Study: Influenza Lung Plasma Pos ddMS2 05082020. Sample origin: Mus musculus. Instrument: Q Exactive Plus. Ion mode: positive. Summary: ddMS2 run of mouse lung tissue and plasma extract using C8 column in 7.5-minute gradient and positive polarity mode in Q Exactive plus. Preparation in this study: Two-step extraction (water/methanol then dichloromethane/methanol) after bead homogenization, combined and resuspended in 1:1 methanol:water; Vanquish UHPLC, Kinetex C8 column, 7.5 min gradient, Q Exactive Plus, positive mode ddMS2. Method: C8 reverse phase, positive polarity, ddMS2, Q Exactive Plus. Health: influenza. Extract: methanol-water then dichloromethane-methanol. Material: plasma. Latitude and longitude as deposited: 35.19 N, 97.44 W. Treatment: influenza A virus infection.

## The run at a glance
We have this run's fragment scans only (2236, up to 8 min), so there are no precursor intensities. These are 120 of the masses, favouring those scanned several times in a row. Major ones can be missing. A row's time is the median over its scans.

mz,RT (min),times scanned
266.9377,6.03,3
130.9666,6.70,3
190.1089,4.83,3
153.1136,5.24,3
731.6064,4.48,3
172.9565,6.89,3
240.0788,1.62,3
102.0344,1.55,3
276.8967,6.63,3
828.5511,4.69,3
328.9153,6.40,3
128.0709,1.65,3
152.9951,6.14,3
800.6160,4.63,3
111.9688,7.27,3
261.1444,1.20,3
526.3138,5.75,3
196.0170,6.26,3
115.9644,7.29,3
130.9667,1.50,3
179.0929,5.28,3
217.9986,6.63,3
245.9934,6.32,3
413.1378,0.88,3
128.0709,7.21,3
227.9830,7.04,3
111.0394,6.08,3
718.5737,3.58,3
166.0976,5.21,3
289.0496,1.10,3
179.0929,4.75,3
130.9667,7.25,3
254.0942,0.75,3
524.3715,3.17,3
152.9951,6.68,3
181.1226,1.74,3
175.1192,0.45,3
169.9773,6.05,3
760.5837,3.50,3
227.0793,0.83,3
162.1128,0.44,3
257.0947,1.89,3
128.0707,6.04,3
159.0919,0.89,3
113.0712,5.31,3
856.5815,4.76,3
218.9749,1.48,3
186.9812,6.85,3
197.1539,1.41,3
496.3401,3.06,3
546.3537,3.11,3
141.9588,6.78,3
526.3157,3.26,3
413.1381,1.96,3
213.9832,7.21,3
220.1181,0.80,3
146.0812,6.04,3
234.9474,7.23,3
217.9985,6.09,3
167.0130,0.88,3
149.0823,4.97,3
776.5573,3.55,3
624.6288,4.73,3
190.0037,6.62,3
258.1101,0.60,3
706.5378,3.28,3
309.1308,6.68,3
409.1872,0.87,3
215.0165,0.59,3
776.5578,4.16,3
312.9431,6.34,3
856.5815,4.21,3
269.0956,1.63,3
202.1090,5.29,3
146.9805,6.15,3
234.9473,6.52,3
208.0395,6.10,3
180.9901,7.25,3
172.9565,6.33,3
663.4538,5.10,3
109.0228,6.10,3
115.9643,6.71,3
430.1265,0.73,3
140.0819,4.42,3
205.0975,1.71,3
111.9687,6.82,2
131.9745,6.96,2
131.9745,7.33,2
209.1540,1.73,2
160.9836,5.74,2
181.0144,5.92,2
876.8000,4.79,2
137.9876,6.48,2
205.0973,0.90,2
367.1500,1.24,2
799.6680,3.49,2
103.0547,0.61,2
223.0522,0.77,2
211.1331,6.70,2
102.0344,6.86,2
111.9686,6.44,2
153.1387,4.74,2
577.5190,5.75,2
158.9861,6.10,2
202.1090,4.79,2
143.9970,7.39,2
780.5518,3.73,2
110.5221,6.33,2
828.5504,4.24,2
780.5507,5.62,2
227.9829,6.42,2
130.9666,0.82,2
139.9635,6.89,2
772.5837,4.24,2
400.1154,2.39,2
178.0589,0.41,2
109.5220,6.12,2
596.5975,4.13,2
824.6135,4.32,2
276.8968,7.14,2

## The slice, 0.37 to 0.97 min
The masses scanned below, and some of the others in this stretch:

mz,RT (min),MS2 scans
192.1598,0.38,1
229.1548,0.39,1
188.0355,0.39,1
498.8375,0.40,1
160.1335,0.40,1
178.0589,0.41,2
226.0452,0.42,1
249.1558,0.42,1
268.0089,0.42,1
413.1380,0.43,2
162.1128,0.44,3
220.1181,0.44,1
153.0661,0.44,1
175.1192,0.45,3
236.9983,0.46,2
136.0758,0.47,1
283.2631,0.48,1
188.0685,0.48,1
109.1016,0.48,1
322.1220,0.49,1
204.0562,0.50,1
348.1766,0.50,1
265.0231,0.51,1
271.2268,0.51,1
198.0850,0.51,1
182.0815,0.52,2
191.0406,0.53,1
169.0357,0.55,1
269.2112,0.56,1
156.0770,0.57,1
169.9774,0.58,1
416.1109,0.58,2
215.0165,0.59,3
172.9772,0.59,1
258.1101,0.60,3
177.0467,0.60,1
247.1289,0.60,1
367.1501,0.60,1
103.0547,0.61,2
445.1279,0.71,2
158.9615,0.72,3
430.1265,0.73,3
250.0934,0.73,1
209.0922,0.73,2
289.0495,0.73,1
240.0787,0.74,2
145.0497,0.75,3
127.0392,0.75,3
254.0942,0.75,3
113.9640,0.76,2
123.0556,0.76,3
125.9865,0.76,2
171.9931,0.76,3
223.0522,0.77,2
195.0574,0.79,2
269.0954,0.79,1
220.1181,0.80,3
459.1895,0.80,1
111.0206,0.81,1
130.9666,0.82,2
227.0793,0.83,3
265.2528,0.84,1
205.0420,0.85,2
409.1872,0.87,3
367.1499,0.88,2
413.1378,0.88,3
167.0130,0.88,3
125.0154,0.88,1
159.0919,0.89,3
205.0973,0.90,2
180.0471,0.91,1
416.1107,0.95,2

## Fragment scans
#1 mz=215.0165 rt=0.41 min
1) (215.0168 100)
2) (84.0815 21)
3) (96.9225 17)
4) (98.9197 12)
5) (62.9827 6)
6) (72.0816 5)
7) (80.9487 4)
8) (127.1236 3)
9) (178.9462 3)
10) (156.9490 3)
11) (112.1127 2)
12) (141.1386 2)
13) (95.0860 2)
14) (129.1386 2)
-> Likely inorganic or metal-containing ion. (p = 0.80)

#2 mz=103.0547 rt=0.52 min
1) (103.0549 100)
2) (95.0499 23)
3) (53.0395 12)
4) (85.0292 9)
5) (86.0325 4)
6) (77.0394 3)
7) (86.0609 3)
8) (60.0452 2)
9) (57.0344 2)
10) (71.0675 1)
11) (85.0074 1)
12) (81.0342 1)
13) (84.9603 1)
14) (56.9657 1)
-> Composition C8H7+; not identified further. This scan alone may not settle the call.

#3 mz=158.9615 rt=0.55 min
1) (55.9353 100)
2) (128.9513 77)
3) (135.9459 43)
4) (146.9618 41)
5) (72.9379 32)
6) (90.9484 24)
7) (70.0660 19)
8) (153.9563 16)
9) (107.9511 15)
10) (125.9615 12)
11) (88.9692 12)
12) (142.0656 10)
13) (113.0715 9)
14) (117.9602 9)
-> Likely salt cluster ion. (p = 0.80)

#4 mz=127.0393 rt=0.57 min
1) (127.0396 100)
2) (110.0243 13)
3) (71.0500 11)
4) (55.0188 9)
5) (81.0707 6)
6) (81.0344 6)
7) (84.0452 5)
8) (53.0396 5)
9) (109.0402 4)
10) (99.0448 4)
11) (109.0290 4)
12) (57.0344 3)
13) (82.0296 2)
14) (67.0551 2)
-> Composition C6H7O3+; not identified further. (p = 1.00).
Annotated peaks:
- m/z 53.0396 C4H5+ (C2H2O3 lost)
- m/z 55.0188 C3H3O+ (C3H4O2 lost)
- m/z 57.0344 C3H5O+ (C3H2O2 lost)
- m/z 71.0500 C4H7O+ (C2O2 lost)
- m/z 81.0344 C5H5O+ (CH2O2 lost)
- m/z 99.0448 C5H7O2+ (CO lost)
- m/z 109.0290 C6H5O2+ (H2O lost)
- m/z 127.0396 C6H7O3+ precursor

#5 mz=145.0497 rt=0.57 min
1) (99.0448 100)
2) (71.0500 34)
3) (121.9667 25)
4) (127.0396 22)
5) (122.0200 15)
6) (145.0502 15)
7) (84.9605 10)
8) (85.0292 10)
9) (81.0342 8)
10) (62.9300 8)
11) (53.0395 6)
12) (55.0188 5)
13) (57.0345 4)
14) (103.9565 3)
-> Composition C6H9O4+; not identified further. (p = 1.00).
Annotated peaks:
- m/z 53.0395 C4H5+ (C2H4O4 lost)
- m/z 55.0188 C3H3O+ (C3H6O3 lost)
- m/z 71.0500 C4H7O+ (C2H2O3 lost)
- m/z 81.0342 C5H5O+ (CH2O2 + H2O lost)
- m/z 85.0292 C4H5O2+ (C2H4O2 lost)
- m/z 99.0448 C5H7O2+ (CH2O2 lost)
- m/z 127.0396 C6H7O3+ (H2O lost)
- m/z 145.0502 C6H9O4+ precursor

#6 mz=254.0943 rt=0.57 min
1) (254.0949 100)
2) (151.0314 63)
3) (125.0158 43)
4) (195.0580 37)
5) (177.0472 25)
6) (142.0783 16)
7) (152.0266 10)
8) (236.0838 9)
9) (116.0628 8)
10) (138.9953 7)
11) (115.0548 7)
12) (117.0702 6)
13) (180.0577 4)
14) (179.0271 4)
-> Likely formula C13H16ClNO2 ([M+H]+, ion C13H17ClNO2+). (p = 0.96). Likely class: Benzene and substituted derivatives.
Annotated peaks:
- m/z 115.0548 C9H7+
- m/z 116.0628 C9H8+•
- m/z 117.0702 C9H9+
- m/z 125.0158 C7H6Cl+
- m/z 138.9953 C7H4ClO+
- m/z 142.0783 C11H10+•
- m/z 151.0314 C9H8Cl+
- m/z 152.0266 C8H7ClN+
- m/z 177.0472 C11H10Cl+ (C2H7NO2 lost)
- m/z 179.0271 C10H8ClO+ (C3H9NO lost)
- m/z 180.0577 C10H11ClN+ (C3H6O2 lost)
- m/z 195.0580 C11H12ClO+ (C2H5NO lost)
- m/z 254.0949 C13H17ClNO2+ precursor
Structure candidates for C13H16ClNO2 [M+H]+, most likely first:
- Cyclohexanone, 2-(2-chlorophenyl)-6-hydroxy-2-(methylamino), CNC1(c2ccccc2Cl)CCCC(O)C1=O 35%
- 4-Hydroxyketamine, CNC1(c2ccccc2Cl)CC(O)CCC1=O 12%
- CNC1(c2ccccc2Cl)CCC(O)CC1=O 11%
- other 42%

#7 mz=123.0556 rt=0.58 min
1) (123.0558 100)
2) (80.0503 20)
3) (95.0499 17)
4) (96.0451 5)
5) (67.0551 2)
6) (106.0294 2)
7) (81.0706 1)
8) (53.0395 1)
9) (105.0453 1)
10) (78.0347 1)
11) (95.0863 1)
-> Composition C6H7N2O+; not identified further. (p = 1.00).
Annotated peaks:
- m/z 53.0395 C4H5+ (C2H2N2O lost)
- m/z 67.0551 C5H7+ (CN2O lost)
- m/z 80.0503 C5H6N+ (HNCO lost)
- m/z 96.0451 C5H6NO+ (HCN lost)
- m/z 105.0453 C6H5N2+ (H2O lost)
- m/z 106.0294 C6H4NO+ (NH3 lost)
- m/z 123.0558 C6H7N2O+ precursor

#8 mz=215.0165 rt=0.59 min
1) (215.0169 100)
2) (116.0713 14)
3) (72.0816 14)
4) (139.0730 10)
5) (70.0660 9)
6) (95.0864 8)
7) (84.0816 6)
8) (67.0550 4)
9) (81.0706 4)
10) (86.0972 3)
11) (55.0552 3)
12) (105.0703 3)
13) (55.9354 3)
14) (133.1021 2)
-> No confident match or formula.

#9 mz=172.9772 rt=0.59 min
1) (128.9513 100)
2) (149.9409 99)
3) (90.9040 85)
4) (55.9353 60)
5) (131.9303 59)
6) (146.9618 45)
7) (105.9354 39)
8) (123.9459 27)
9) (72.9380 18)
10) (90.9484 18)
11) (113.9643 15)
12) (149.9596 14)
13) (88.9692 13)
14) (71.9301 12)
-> Likely inorganic or metal-containing ion. (p = 0.80)

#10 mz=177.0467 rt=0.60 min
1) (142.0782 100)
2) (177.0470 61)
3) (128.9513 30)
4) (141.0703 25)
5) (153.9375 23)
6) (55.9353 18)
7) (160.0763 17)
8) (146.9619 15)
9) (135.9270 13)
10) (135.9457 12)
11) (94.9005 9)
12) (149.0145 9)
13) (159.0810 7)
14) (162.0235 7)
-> Composition C11H10Cl+; not identified further. May be an in-source fragment.

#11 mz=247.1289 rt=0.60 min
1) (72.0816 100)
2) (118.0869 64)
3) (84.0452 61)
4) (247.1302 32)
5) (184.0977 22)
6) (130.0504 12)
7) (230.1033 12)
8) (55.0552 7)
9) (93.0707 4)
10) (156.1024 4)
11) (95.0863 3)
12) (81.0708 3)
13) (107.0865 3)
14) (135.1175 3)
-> [M+H]+ of C10H18N2O5; best candidate, uncertain: gamma-glutamylvaline, CC(C)C(NC(=O)CCC(N)C(=O)O)C(=O)O. (p = 0.70).
Annotated peaks:
- m/z 55.0552 C4H7+
- m/z 72.0816 C4H10N+
- m/z 84.0452 C4H6NO+
- m/z 93.0707 C7H9+
- m/z 118.0869 C5H12NO2+
- m/z 130.0504 C5H8NO3+
- m/z 184.0977 C9H14NO3+ (CH5NO2 lost)
- m/z 230.1033 C10H16NO5+ (NH3 lost)
- m/z 247.1302 C10H19N2O5+ precursor
Structure candidates for C10H18N2O5 [M+H]+, most likely first:
- gamma-glutamylvaline, CC(C)C(NC(=O)CCC(N)C(=O)O)C(=O)O 70%
- 2-amino-5-[[(1S)-1-carboxybutyl]amino]-5-oxopentanoic acid, CCCC(NC(=O)CCC(N)C(=O)O)C(=O)O 4%
- other 26%

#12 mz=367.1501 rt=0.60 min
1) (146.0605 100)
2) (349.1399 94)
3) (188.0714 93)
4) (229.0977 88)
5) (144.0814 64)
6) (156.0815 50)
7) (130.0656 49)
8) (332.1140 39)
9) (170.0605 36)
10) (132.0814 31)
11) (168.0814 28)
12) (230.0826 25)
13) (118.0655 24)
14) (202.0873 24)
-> [M+H]+ of C17H22N2O7; best candidate, uncertain: 1-beta-D-Glucopyranosyl-L-tryptophan, NC(Cc1cn(C2OC(CO)C(O)C(O)C2O)c2ccccc12)C(=O)O. (p = 0.69). Likely class: Nucleoside and nucleotide analogues.
Annotated peaks:
- m/z 118.0655 C8H8N+
- m/z 130.0656 C9H8N+
- m/z 132.0814 C9H10N+
- m/z 144.0814 C10H10N+
- m/z 146.0605 C9H8NO+
- m/z 156.0815 C11H10N+
- m/z 168.0814 C12H10N+
- m/z 170.0605 C11H8NO+
- m/z 188.0714 C11H10NO2+
- m/z 202.0873 C12H12NO2+
- m/z 229.0977 C13H13N2O2+
- m/z 230.0826 C13H12NO3+
- m/z 332.1140 C17H18NO6+ (H2O + NH3 lost)
Structure candidates for C17H22N2O7 [M+H]+, most likely first:
- 1-beta-D-Glucopyranosyl-L-tryptophan, NC(Cc1cn(C2OC(CO)C(O)C(O)C2O)c2ccccc12)C(=O)O 69%
- Tryptophan 2-C-mannoside, NC(Cc1c(C2OC(CO)C(O)C(O)C2O)[nH]c2ccccc12)C(=O)O 9%
- other 22%

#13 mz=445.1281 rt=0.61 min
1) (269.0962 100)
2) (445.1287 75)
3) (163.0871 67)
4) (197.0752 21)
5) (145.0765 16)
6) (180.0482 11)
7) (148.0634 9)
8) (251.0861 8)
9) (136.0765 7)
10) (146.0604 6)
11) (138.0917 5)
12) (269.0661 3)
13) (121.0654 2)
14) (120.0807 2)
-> Low-mass fragments fit 145.0765 C9H9N2+, 136.0765 C8H10NO+.

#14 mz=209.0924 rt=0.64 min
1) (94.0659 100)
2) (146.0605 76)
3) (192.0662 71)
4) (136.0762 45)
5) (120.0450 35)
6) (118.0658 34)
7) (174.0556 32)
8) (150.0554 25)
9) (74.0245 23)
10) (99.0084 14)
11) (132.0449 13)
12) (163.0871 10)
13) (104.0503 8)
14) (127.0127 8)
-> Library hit: Kynurenine; C10H12N2O3; [M+H]+; Nc1ccccc1C(=O)CC(N)C(=O)O. Belongs to Organic oxygen compounds > Organooxygen compounds.
Annotated peaks:
- m/z 74.0245 C2H4NO2+
- m/z 94.0659 C6H8N+
- m/z 99.0084 C4H3O3+
- m/z 104.0503 C7H6N+
- m/z 118.0658 C8H8N+ (C2H5NO3 lost)
- m/z 120.0450 C7H6NO+ (C3H7NO2 lost)
- m/z 132.0449 C8H6NO+ (C2H7NO2 lost)
- m/z 136.0762 C8H10NO+ (C2H3NO2 lost)
- m/z 146.0605 C9H8NO+ (CH5NO2 lost)
- m/z 150.0554 C8H8NO2+ (C2H5NO lost)
- m/z 163.0871 C9H11N2O+ (CH2O2 lost)
- m/z 174.0556 C10H8NO2+ (H2O + NH3 lost)
- m/z 192.0662 C10H10NO3+ (NH3 lost)

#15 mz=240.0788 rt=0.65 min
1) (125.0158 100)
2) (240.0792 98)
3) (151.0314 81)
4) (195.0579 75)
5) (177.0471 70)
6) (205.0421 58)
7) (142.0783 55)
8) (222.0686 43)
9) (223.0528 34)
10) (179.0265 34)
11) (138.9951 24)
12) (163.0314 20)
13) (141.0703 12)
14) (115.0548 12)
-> Composition C12H15ClNO2+; not identified further. (p = 1.00). Likely class: Benzene and substituted derivatives.
Annotated peaks:
- m/z 115.0548 C9H7+
- m/z 125.0158 C7H6Cl+
- m/z 138.9951 C7H4ClO+
- m/z 141.0703 C11H9+
- m/z 142.0783 C11H10+•
- m/z 151.0314 C9H8Cl+ (C3H7NO2 lost)
- m/z 163.0314 C10H8Cl+ (C2H7NO2 lost)
- m/z 177.0471 C11H10Cl+ (CH5NO2 lost)
- m/z 179.0265 C10H8ClO+ (C2H7NO lost)
- m/z 195.0579 C11H12ClO+ (CH3NO lost)
- m/z 205.0421 C12H10ClO+ (H2O + NH3 lost)
- m/z 222.0686 C12H13ClNO+ (H2O lost)
- m/z 223.0528 C12H12ClO2+ (NH3 lost)
- m/z 240.0792 C12H15ClNO2+ precursor

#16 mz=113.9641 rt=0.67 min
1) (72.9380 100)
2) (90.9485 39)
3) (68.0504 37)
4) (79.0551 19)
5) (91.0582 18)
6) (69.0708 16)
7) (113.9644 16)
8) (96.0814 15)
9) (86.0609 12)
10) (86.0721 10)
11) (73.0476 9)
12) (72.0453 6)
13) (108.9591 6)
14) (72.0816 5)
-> Reads as iron adduct ion (FeC2H4NO+). (p = 0.97)

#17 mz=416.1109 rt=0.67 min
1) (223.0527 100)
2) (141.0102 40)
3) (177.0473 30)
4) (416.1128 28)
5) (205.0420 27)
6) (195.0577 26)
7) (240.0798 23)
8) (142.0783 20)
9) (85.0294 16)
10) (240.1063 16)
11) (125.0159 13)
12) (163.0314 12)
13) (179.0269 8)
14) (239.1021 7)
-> Likely formula C18H22ClNO8 ([M+H]+, ion C18H23ClNO8+). This scan alone may not settle the call. (p = 0.72).
Annotated peaks:
- m/z 85.0294 C4H5O2+
- m/z 125.0159 C7H6Cl+
- m/z 141.0102 C7H6ClO+
- m/z 142.0783 C11H10+•
- m/z 163.0314 C10H8Cl+
- m/z 177.0473 C11H10Cl+
- m/z 179.0269 C10H8ClO+
- m/z 195.0577 C11H12ClO+
- m/z 205.0420 C12H10ClO+
- m/z 223.0527 C12H12ClO2+
- m/z 240.0798 C12H15ClNO2+
- m/z 416.1128 C18H23ClNO8+ precursor
Structure candidates for C18H22ClNO8 [M+H]+, most likely first:
- NC1(c2ccccc2Cl)CCCC(OC2OC(C(=O)O)C(O)C(O)C2O)C1=O (in silico) 14%
- other 86%

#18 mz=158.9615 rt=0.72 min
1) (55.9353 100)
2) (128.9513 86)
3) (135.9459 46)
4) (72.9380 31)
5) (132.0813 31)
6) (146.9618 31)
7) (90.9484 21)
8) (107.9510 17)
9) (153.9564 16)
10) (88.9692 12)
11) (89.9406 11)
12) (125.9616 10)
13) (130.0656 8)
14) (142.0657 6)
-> Likely salt cluster ion. (p = 0.80)

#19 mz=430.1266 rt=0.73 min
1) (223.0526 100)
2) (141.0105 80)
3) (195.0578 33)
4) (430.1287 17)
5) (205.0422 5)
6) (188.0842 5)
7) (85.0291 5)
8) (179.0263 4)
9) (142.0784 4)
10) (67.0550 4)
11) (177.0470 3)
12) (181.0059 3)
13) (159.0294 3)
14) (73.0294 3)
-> Formula candidates: C19H25ClNO8+, score 0.21.

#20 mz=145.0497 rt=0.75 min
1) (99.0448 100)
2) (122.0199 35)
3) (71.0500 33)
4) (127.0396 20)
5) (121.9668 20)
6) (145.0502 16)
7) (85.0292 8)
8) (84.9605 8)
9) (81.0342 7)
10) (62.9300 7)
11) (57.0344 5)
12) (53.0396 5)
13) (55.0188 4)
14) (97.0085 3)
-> Composition C6H9O4+; not identified further. (p = 1.00).
Annotated peaks:
- m/z 53.0396 C4H5+ (C2H4O4 lost)
- m/z 55.0188 C3H3O+ (C3H6O3 lost)
- m/z 57.0344 C3H5O+ (C3H4O3 lost)
- m/z 71.0500 C4H7O+ (C2H2O3 lost)
- m/z 81.0342 C5H5O+ (CH2O2 + H2O lost)
- m/z 85.0292 C4H5O2+ (C2H4O2 lost)
- m/z 99.0448 C5H7O2+ (CH2O2 lost)
- m/z 127.0396 C6H7O3+ (H2O lost)
- m/z 145.0502 C6H9O4+ precursor

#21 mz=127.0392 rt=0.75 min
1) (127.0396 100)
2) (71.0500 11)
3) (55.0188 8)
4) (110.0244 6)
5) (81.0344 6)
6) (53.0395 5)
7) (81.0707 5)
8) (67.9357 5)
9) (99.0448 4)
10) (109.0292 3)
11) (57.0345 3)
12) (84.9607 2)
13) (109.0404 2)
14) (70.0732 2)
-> Composition C6H7O3+; not identified further. (p = 0.99).
Annotated peaks:
- m/z 53.0395 C4H5+ (C2H2O3 lost)
- m/z 55.0188 C3H3O+ (C3H4O2 lost)
- m/z 57.0345 C3H5O+ (C3H2O2 lost)
- m/z 71.0500 C4H7O+ (C2O2 lost)
- m/z 81.0344 C5H5O+ (CH2O2 lost)
- m/z 99.0448 C5H7O2+ (CO lost)
- m/z 109.0292 C6H5O2+ (H2O lost)
- m/z 127.0396 C6H7O3+ precursor

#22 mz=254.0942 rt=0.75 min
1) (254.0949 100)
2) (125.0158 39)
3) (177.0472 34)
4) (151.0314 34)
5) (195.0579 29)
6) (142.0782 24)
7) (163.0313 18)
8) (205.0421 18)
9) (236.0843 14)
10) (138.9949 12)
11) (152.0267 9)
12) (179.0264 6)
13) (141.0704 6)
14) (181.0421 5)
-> Likely formula C13H16ClNO2 ([M+H]+, ion C13H17ClNO2+). (p = 0.99). Likely class: Benzene and substituted derivatives.
Annotated peaks:
- m/z 125.0158 C7H6Cl+
- m/z 138.9949 C7H4ClO+
- m/z 141.0704 C11H9+
- m/z 142.0782 C11H10+•
- m/z 151.0314 C9H8Cl+
- m/z 152.0267 C8H7ClN+
- m/z 163.0313 C10H8Cl+ (C3H9NO2 lost)
- m/z 177.0472 C11H10Cl+ (C2H7NO2 lost)
- m/z 179.0264 C10H8ClO+ (C3H9NO lost)
- m/z 181.0421 C10H10ClO+ (C3H7NO lost)
- m/z 195.0579 C11H12ClO+ (C2H5NO lost)
- m/z 205.0421 C12H10ClO+
- m/z 236.0843 C13H15ClNO+ (H2O lost)
- m/z 254.0949 C13H17ClNO2+ precursor
Structure candidates for C13H16ClNO2 [M+H]+, most likely first:
- Cyclohexanone, 2-(2-chlorophenyl)-6-hydroxy-2-(methylamino), CNC1(c2ccccc2Cl)CCCC(O)C1=O 35%
- 4-Hydroxyketamine, CNC1(c2ccccc2Cl)CC(O)CCC1=O 12%
- CNC1(c2ccccc2Cl)CCC(O)CC1=O 11%
- other 42%

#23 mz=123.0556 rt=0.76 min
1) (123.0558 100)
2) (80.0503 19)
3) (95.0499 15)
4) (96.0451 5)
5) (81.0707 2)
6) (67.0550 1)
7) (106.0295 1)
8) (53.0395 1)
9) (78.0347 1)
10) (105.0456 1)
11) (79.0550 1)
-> [M+H]+ of C6H6N2O; a weak lead is Nicotinamide, NC(=O)c1cccnc1 or something close to it. (p = 0.67). Likely class: Pyridines and derivatives.
Annotated peaks:
- m/z 53.0395 C4H5+ (C2H2N2O lost)
- m/z 67.0550 C5H7+ (CN2O lost)
- m/z 80.0503 C5H6N+ (HNCO lost)
- m/z 96.0451 C5H6NO+ (HCN lost)
- m/z 106.0295 C6H4NO+ (NH3 lost)
- m/z 123.0558 C6H7N2O+ precursor
Structure candidates for C6H6N2O [M+H]+, most likely first:
- Nicotinamide, NC(=O)c1cccnc1 48%
- other 52%

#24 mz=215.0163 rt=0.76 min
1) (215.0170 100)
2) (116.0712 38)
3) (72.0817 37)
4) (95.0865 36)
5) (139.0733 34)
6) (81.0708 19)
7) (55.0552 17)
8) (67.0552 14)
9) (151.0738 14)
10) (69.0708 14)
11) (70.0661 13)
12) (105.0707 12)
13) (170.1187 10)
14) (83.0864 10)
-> Not annotated.

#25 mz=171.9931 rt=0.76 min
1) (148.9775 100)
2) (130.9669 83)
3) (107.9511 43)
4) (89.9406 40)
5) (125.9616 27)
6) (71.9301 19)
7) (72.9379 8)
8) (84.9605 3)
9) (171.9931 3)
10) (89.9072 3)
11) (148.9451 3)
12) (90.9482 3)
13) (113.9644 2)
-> Likely inorganic or metal-containing ion. (p = 0.80)

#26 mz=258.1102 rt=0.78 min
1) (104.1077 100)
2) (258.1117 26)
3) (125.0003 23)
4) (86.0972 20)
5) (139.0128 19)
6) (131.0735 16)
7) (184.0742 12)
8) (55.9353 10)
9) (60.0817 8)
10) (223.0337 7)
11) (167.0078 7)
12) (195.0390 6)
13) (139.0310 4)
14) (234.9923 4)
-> Low-mass fragments fit 104.1077 C5H14NO+, 86.0972 C5H12N+, 60.0817 C3H10N+. Formula candidates: C8H21NO6P+, score 0.35. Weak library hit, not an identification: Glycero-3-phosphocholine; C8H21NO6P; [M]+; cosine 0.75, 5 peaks.

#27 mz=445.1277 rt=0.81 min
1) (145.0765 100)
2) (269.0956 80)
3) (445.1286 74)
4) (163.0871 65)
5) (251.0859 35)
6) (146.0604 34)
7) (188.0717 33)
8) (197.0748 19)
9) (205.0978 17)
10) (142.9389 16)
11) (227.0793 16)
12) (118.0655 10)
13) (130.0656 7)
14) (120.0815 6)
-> Low-mass fragments fit 145.0765 C9H9N2+, 130.0656 C9H8N+, 120.0815 C8H10N+, 118.0655 C8H8N+.

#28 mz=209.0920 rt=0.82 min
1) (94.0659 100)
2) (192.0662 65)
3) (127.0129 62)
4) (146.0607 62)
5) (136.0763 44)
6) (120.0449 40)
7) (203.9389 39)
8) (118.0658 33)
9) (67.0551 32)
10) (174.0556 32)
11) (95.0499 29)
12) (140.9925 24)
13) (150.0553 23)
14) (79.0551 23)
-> C10H12N2O3, seen as [M+H]+; assigned to Kynurenine, Nc1ccccc1C(=O)CC(N)C(=O)O. (p = 0.92). Likely class: Organooxygen compounds.
Annotated peaks:
- m/z 67.0551 C5H7+
- m/z 79.0551 C6H7+
- m/z 94.0659 C6H8N+
- m/z 95.0499 C6H7O+
- m/z 118.0658 C8H8N+ (C2H5NO3 lost)
- m/z 120.0449 C7H6NO+ (C3H7NO2 lost)
- m/z 136.0763 C8H10NO+ (C2H3NO2 lost)
- m/z 146.0607 C9H8NO+ (CH5NO2 lost)
- m/z 150.0553 C8H8NO2+ (C2H5NO lost)
- m/z 174.0556 C10H8NO2+ (H2O + NH3 lost)
- m/z 192.0662 C10H10NO3+ (NH3 lost)
Structure candidates for C10H12N2O3 [M+H]+, most likely first:
- Kynurenine, Nc1ccccc1C(=O)CC(N)C(=O)O 92%
- other 8%

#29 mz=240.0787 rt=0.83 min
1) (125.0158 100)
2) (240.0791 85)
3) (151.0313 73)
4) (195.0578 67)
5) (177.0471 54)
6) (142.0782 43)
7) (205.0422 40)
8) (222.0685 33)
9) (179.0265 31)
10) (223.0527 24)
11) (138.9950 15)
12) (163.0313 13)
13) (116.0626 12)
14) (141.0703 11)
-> Composition C12H15ClNO2+; not identified further. (p = 1.00). Likely class: Benzene and substituted derivatives.
Annotated peaks:
- m/z 116.0626 C9H8+•
- m/z 125.0158 C7H6Cl+
- m/z 138.9950 C7H4ClO+
- m/z 141.0703 C11H9+
- m/z 142.0782 C11H10+•
- m/z 151.0313 C9H8Cl+ (C3H7NO2 lost)
- m/z 163.0313 C10H8Cl+ (C2H7NO2 lost)
- m/z 177.0471 C11H10Cl+ (CH5NO2 lost)
- m/z 179.0265 C10H8ClO+ (C2H7NO lost)
- m/z 195.0578 C11H12ClO+ (CH3NO lost)
- m/z 205.0422 C12H10ClO+ (H2O + NH3 lost)
- m/z 222.0685 C12H13ClNO+ (H2O lost)
- m/z 223.0527 C12H12ClO2+ (NH3 lost)
- m/z 240.0791 C12H15ClNO2+ precursor

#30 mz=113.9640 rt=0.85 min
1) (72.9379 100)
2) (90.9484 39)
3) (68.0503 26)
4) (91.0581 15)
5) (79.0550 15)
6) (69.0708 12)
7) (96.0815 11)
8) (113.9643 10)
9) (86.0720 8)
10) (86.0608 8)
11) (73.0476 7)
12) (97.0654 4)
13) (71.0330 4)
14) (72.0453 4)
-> Reads as iron adduct ion (FeC2H4NO+). (p = 0.97)

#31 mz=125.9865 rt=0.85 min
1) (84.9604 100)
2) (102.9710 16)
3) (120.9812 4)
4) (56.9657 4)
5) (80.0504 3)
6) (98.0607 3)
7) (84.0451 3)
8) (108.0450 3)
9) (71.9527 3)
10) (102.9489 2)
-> Reads as calcium adduct ion (CaC3H4NO2+). (p = 0.65)

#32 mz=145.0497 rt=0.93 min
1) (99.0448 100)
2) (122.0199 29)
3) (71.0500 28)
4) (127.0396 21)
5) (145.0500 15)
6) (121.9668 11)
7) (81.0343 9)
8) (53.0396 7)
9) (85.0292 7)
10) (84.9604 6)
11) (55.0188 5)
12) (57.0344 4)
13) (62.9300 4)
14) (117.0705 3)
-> Composition C6H9O4+; not identified further. (p = 1.00).
Annotated peaks:
- m/z 53.0396 C4H5+ (C2H4O4 lost)
- m/z 55.0188 C3H3O+ (C3H6O3 lost)
- m/z 57.0344 C3H5O+ (C3H4O3 lost)
- m/z 71.0500 C4H7O+ (C2H2O3 lost)
- m/z 81.0343 C5H5O+ (CH2O2 + H2O lost)
- m/z 85.0292 C4H5O2+ (C2H4O2 lost)
- m/z 99.0448 C5H7O2+ (CH2O2 lost)
- m/z 127.0396 C6H7O3+ (H2O lost)
- m/z 145.0500 C6H9O4+ precursor

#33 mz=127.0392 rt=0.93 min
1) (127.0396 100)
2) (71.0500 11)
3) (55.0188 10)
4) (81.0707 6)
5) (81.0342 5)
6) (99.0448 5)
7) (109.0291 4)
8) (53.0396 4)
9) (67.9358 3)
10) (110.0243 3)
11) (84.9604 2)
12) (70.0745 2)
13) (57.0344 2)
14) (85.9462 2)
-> Composition C6H7O3+; not identified further. (p = 1.00).
Annotated peaks:
- m/z 53.0396 C4H5+ (C2H2O3 lost)
- m/z 55.0188 C3H3O+ (C3H4O2 lost)
- m/z 57.0344 C3H5O+ (C3H2O2 lost)
- m/z 71.0500 C4H7O+ (C2O2 lost)
- m/z 81.0342 C5H5O+ (CH2O2 lost)
- m/z 99.0448 C5H7O2+ (CO lost)
- m/z 109.0291 C6H5O2+ (H2O lost)
- m/z 127.0396 C6H7O3+ precursor

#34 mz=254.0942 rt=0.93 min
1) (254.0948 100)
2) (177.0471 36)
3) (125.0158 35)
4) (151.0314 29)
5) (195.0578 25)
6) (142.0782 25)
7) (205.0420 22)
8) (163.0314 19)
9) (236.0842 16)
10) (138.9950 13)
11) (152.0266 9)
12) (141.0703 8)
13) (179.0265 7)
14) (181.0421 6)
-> Likely formula C13H16ClNO2 ([M+H]+, ion C13H17ClNO2+). (p = 0.99). Likely class: Benzene and substituted derivatives.
Annotated peaks:
- m/z 125.0158 C7H6Cl+
- m/z 138.9950 C7H4ClO+
- m/z 141.0703 C11H9+
- m/z 142.0782 C11H10+•
- m/z 151.0314 C9H8Cl+
- m/z 152.0266 C8H7ClN+
- m/z 163.0314 C10H8Cl+ (C3H9NO2 lost)
- m/z 177.0471 C11H10Cl+ (C2H7NO2 lost)
- m/z 179.0265 C10H8ClO+ (C3H9NO lost)
- m/z 181.0421 C10H10ClO+ (C3H7NO lost)
- m/z 195.0578 C11H12ClO+ (C2H5NO lost)
- m/z 205.0420 C12H10ClO+
- m/z 236.0842 C13H15ClNO+ (H2O lost)
- m/z 254.0948 C13H17ClNO2+ precursor
Structure candidates for C13H16ClNO2 [M+H]+, most likely first:
- Cyclohexanone, 2-(2-chlorophenyl)-6-hydroxy-2-(methylamino), CNC1(c2ccccc2Cl)CCCC(O)C1=O 35%
- 4-Hydroxyketamine, CNC1(c2ccccc2Cl)CC(O)CCC1=O 12%
- CNC1(c2ccccc2Cl)CCC(O)CC1=O 11%
- other 42%

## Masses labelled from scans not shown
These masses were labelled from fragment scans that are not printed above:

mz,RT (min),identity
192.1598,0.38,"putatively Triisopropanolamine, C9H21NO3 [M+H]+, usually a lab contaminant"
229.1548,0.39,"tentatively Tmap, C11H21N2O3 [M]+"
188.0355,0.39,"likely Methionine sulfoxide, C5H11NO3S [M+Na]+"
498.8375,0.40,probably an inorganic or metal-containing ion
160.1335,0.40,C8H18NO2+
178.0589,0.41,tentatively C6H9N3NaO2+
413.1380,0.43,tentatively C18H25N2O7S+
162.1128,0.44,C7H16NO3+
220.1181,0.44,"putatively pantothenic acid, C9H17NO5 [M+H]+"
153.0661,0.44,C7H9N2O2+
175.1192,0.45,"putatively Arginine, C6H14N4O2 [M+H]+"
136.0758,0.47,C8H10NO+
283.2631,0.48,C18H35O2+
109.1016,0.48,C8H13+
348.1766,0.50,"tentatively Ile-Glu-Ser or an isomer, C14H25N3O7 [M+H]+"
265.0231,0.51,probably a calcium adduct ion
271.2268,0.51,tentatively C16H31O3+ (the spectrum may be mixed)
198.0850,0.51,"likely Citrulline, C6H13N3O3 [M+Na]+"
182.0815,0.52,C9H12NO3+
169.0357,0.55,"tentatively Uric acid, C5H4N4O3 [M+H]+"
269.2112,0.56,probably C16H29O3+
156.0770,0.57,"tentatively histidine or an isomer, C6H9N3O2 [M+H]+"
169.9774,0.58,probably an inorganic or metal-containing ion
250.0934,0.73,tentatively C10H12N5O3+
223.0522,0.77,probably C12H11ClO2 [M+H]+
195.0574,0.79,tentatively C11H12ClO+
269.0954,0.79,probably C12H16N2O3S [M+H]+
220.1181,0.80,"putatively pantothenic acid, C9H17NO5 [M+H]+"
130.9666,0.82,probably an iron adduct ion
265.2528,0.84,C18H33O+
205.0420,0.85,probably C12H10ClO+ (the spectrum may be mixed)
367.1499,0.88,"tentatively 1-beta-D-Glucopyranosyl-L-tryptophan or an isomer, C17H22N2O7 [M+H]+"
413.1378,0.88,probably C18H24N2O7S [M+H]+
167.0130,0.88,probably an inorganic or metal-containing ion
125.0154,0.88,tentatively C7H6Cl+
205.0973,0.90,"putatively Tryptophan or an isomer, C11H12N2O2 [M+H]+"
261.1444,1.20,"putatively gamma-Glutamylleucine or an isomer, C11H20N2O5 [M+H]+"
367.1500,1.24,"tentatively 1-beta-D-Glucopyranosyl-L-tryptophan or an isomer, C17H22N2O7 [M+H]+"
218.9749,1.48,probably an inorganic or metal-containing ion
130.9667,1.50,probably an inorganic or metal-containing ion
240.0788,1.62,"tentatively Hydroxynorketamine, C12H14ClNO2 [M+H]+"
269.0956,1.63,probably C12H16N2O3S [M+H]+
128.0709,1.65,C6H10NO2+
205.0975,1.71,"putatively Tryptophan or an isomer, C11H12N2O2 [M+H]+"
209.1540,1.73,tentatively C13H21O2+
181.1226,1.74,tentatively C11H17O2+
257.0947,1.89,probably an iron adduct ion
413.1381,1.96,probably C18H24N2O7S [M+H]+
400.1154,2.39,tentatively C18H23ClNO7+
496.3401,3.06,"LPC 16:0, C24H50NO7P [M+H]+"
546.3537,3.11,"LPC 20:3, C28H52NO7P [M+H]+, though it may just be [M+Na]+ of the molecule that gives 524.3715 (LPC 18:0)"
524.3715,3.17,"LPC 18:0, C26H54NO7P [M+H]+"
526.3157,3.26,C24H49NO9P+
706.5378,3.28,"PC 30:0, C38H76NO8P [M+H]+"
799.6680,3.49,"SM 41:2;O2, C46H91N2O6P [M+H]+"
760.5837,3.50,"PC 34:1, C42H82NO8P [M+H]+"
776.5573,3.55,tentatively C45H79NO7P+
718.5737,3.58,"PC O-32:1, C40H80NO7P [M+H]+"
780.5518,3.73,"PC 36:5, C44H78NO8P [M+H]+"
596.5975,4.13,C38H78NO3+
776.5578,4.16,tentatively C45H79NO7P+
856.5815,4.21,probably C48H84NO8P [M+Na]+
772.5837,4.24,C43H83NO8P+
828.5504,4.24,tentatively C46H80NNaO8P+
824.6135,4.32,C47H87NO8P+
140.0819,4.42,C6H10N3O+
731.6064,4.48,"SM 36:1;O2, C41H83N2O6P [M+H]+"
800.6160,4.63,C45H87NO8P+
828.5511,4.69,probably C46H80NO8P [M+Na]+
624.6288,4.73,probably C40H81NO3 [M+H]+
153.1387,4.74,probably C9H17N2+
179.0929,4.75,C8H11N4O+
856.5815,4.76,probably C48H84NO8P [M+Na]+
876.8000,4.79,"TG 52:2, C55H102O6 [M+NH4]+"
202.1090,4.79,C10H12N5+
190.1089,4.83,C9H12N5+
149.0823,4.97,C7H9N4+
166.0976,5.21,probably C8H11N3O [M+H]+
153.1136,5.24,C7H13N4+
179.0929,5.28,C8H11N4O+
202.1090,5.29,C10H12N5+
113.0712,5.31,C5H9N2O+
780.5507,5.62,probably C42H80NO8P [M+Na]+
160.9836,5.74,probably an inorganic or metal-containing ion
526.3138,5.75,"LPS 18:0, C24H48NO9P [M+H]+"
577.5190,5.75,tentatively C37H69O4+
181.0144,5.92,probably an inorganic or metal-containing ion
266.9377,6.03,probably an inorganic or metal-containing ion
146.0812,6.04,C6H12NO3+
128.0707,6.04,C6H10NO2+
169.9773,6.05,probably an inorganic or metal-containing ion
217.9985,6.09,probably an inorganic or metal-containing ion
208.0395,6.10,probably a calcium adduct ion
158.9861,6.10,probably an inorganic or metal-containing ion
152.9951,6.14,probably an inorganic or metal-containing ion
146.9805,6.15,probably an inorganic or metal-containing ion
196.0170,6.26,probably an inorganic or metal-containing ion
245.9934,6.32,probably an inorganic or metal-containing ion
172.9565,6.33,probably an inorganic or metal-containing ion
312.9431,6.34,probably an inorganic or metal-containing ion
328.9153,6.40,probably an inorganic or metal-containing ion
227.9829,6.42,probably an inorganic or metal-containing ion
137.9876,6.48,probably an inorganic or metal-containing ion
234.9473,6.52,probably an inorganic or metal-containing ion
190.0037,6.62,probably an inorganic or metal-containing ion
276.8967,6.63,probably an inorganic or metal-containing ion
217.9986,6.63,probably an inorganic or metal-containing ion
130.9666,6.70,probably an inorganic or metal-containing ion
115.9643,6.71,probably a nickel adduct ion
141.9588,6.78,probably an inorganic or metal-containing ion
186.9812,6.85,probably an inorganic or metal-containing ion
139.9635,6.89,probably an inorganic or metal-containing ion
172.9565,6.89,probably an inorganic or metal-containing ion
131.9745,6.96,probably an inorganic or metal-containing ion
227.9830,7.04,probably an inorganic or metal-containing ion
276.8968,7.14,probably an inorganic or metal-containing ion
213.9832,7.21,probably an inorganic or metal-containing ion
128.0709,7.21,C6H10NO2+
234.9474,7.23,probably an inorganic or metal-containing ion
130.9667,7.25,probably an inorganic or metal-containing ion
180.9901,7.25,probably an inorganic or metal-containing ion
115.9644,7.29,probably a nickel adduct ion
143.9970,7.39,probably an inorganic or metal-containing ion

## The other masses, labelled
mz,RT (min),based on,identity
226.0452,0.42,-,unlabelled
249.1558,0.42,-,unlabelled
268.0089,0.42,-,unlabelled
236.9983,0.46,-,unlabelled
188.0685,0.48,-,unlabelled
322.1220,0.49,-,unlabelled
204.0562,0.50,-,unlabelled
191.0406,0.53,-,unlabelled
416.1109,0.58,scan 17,probably C18H22ClNO8 [M+H]+
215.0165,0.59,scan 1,probably an inorganic or metal-containing ion
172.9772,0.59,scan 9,probably an inorganic or metal-containing ion
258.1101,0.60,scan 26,unlabelled
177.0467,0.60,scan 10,probably C11H10Cl+
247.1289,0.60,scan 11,"tentatively gamma-glutamylvaline, C10H18N2O5 [M+H]+"
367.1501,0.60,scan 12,"tentatively 1-beta-D-Glucopyranosyl-L-tryptophan, C17H22N2O7 [M+H]+"
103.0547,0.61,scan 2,probably C8H7+
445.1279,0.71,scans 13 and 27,unlabelled
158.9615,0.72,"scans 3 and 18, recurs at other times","probably a salt cluster ion (perhaps background, or a peak's tail)"
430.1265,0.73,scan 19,unlabelled
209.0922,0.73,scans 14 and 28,"putatively Kynurenine, C10H12N2O3 [M+H]+"
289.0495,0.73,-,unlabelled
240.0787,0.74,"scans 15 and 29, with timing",probably [M+NH4]+ of the molecule that gives 223.0522 (C12H11ClO2)
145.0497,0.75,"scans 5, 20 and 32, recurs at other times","C6H9O4+ (perhaps background, or a peak's tail)"
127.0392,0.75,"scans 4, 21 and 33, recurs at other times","C6H7O3+ (perhaps background, or a peak's tail)"
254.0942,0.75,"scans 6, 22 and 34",probably C13H16ClNO2 [M+H]+
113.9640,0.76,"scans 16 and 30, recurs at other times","probably an iron adduct ion (perhaps background, or a peak's tail)"
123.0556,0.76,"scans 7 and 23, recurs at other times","tentatively Nicotinamide or an isomer, C6H6N2O [M+H]+ (perhaps background, or a peak's tail)"
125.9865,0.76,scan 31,probably a calcium adduct ion
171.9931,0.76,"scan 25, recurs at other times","probably an inorganic or metal-containing ion (perhaps background, or a peak's tail)"
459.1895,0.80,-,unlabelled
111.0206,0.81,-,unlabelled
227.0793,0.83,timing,probably [M+Na]+ of the molecule that gives 205.0973 (putatively Tryptophan or an isomer)
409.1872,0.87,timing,probably [2M+H]+ of the molecule that gives 205.0973 (putatively Tryptophan or an isomer)
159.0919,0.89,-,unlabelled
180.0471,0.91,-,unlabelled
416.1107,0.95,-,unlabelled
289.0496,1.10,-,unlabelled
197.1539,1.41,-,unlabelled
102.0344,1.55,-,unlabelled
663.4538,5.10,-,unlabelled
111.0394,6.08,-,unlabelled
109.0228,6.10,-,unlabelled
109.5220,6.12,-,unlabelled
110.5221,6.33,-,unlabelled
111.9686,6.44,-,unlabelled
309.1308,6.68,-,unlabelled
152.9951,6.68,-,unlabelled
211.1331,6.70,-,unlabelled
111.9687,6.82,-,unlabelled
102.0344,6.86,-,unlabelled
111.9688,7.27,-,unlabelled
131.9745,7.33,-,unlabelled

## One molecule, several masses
- At 0.77 min, 2 masses probably come from one molecule, C12H11ClO2: 223.0522 [M+H]+ and 240.0787 [M+NH4]+.
- At 0.90 min, 3 masses probably come from one molecule, putatively Tryptophan or an isomer (C11H12N2O2): 205.0973 [M+H]+, 227.0793 [M+Na]+ and 409.1872 [2M+H]+.